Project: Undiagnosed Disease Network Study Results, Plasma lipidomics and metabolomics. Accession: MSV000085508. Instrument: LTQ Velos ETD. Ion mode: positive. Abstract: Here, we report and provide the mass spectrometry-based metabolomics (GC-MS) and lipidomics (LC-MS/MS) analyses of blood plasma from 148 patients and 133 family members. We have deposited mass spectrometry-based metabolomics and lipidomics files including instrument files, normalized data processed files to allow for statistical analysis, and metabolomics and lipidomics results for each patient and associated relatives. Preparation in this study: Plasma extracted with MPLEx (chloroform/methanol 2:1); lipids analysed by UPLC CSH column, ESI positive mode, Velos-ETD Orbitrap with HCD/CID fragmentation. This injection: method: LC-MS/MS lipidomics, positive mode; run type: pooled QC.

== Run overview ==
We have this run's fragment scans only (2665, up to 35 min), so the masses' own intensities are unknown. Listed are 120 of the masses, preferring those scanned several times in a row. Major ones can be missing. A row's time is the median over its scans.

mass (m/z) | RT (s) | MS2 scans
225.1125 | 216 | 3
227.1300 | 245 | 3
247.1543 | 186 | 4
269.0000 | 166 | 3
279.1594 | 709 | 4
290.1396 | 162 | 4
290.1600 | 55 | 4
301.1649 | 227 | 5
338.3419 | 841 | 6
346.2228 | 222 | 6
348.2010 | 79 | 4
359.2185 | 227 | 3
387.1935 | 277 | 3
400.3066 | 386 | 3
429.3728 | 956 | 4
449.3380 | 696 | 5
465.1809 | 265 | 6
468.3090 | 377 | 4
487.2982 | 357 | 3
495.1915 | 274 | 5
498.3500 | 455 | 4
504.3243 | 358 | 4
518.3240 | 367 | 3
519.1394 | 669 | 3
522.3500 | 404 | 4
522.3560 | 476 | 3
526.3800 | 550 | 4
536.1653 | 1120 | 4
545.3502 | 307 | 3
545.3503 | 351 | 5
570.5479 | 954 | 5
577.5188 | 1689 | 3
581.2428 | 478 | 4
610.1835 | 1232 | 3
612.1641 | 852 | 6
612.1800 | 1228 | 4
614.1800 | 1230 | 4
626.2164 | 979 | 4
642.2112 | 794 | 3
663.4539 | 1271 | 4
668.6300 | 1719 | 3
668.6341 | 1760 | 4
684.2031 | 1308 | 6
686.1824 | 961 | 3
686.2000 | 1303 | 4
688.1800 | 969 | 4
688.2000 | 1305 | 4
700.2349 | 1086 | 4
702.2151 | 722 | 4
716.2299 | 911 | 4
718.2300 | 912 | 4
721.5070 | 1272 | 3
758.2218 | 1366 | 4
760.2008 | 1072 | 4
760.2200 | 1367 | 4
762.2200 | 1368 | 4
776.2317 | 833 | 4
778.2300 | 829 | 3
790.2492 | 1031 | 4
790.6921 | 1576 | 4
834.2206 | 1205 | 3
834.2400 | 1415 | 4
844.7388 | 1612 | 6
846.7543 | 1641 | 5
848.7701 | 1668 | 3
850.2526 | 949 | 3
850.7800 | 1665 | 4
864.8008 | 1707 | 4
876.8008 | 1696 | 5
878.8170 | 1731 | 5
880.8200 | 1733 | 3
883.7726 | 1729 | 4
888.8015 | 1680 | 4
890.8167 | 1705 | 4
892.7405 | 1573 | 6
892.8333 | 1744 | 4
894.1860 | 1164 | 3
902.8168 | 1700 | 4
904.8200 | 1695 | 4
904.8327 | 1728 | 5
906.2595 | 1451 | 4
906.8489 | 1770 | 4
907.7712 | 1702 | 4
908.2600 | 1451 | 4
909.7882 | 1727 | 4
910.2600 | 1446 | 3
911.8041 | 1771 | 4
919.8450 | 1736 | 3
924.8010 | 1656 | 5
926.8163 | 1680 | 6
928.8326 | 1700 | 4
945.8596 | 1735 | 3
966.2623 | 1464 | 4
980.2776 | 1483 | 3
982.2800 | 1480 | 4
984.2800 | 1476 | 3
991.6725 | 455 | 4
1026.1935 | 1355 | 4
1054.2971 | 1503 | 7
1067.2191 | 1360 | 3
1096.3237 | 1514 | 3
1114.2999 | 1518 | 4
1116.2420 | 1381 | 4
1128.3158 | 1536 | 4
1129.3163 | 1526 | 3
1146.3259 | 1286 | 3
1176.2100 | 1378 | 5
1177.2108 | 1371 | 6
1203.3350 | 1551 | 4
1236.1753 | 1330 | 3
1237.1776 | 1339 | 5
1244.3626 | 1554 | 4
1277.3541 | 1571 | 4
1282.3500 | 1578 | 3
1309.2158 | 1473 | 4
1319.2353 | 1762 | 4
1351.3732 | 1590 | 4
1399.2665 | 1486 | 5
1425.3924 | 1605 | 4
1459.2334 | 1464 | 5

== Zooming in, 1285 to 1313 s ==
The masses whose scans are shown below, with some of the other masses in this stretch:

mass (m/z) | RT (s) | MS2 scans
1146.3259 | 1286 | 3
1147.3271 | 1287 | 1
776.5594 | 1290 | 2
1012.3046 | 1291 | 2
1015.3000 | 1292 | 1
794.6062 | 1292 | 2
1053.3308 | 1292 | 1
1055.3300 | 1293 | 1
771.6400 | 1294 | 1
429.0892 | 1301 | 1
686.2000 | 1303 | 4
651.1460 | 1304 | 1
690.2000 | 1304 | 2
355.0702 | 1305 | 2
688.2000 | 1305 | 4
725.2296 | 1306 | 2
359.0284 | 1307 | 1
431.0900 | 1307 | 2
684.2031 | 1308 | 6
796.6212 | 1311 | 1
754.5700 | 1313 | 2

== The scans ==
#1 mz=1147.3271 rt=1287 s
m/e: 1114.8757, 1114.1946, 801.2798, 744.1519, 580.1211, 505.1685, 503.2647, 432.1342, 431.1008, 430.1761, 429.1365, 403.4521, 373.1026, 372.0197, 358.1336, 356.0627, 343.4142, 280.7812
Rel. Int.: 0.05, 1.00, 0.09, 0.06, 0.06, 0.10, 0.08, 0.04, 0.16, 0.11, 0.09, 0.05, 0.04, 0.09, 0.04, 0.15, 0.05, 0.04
Tentative composition C54H60NaO26+. Much of the strong signal is not assigned to this ion.

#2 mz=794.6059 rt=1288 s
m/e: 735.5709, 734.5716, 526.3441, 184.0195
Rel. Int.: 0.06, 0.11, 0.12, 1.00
Tentative composition C46H85NO7P+. Much of the strong signal is not assigned to this ion.

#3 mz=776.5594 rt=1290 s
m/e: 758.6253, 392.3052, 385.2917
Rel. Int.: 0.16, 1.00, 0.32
Probably PE O-40:7, C45H78NO7P, as [M+H]+. A better scan would help confirm this.

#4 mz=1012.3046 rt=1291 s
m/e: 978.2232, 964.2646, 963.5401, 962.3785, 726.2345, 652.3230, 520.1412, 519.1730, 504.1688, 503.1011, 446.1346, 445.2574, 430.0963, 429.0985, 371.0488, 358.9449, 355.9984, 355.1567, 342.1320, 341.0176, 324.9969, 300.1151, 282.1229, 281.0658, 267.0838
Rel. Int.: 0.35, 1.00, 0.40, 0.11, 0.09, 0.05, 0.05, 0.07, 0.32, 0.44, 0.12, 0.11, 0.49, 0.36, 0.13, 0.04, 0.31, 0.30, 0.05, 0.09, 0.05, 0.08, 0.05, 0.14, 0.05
Reads as siloxane background ion. A better scan would help confirm this.

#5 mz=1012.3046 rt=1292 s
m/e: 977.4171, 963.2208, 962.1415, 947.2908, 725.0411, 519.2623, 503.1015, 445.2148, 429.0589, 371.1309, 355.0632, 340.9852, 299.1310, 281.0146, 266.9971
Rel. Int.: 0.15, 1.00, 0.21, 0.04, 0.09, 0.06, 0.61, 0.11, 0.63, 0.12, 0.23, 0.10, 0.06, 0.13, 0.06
Reads as siloxane background ion. A better scan would help confirm this.

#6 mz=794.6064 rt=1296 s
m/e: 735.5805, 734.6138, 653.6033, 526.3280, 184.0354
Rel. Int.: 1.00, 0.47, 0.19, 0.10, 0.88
Tentative composition C46H85NO7P+. A better scan would help confirm this.

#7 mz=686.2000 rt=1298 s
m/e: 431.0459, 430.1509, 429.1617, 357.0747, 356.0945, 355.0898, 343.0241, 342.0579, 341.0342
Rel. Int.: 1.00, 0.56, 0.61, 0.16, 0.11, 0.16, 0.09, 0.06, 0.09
Reads as siloxane background ion. A better scan would help confirm this.

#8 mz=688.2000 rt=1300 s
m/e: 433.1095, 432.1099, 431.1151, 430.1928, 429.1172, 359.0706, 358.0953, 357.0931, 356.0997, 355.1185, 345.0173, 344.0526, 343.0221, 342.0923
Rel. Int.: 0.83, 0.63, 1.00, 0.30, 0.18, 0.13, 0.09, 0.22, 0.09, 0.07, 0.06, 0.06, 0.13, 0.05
Ranked ion formulas (unconfirmed): C29H39NO16P+, score 0.19.

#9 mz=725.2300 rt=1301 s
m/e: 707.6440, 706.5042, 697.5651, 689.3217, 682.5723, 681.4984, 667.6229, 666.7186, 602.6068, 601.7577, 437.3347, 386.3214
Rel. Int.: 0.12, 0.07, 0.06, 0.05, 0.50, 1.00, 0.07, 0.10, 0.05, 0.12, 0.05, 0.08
Tentative composition C33H41O18+. A better scan would help confirm this. Much of the strong signal is not assigned to this ion.

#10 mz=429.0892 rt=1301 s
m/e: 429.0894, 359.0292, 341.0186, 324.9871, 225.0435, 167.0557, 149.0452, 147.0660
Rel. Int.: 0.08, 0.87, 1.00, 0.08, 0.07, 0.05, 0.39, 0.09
Reads as siloxane background ion.

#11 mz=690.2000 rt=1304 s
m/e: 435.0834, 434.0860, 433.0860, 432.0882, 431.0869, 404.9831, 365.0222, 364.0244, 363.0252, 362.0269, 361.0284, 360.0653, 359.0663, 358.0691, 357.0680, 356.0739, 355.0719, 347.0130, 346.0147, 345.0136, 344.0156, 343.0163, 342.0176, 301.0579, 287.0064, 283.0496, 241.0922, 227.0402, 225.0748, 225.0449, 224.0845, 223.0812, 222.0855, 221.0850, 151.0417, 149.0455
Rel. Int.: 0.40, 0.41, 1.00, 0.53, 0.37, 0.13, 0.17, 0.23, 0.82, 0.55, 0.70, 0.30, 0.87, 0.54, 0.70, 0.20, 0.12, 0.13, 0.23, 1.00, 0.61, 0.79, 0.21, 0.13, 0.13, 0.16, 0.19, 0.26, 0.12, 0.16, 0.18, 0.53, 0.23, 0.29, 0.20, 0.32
Ranked ion formulas (unconfirmed): C30H37NNaO16+, score 0.12.

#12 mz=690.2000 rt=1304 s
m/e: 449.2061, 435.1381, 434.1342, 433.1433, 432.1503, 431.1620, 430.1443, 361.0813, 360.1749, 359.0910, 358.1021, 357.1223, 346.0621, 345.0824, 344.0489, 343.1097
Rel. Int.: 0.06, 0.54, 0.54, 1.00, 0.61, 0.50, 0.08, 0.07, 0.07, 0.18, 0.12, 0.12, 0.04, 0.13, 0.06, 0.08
Ranked ion formulas (unconfirmed): C30H37NNaO16+, score 0.09.

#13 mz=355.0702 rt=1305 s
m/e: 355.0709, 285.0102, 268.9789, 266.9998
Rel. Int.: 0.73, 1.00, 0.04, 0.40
Reads as siloxane background ion.

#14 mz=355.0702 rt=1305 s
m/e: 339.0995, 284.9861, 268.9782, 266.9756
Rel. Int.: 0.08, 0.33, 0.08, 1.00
Reads as inorganic or metal-containing ion.

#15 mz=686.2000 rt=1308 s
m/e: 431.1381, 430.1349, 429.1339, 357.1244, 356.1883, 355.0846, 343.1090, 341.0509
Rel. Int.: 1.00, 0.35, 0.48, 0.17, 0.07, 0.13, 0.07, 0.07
Reads as siloxane background ion. A better scan would help confirm this.

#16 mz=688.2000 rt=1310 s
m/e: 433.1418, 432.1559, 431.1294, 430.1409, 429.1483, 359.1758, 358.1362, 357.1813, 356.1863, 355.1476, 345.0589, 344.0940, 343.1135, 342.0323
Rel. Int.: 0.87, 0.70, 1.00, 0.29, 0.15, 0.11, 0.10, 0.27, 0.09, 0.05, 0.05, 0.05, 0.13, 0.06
Ranked ion formulas (unconfirmed): C29H39NO16P+, score 0.15.

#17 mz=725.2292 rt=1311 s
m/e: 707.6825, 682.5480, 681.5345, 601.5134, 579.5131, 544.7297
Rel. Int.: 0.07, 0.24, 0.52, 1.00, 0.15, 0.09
Tentative composition C33H41O18+. Much of the strong signal is not assigned to this ion.

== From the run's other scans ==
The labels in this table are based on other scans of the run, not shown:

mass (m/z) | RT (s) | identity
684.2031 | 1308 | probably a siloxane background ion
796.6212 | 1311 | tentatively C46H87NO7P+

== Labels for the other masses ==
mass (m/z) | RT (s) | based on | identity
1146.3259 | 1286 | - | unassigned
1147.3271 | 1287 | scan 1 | tentatively C54H60NaO26+ (the spectrum may be mixed)
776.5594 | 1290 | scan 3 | likely PE O-40:7, C45H78NO7P [M+H]+
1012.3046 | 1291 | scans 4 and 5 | probably a siloxane background ion
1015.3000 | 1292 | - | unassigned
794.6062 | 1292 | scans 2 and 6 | tentatively C46H85NO7P+ (the spectrum may be mixed)
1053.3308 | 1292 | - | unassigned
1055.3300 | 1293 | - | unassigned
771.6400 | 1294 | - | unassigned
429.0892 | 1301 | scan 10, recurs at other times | probably a siloxane background ion (perhaps background, or a peak's tail)
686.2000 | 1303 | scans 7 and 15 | probably a siloxane background ion
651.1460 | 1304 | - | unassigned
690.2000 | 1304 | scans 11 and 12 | unassigned
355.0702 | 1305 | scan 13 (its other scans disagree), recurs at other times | probably a siloxane background ion (perhaps background, or a peak's tail)
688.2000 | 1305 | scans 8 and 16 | unassigned
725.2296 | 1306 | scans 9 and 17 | tentatively C33H41O18+ (the spectrum may be mixed)
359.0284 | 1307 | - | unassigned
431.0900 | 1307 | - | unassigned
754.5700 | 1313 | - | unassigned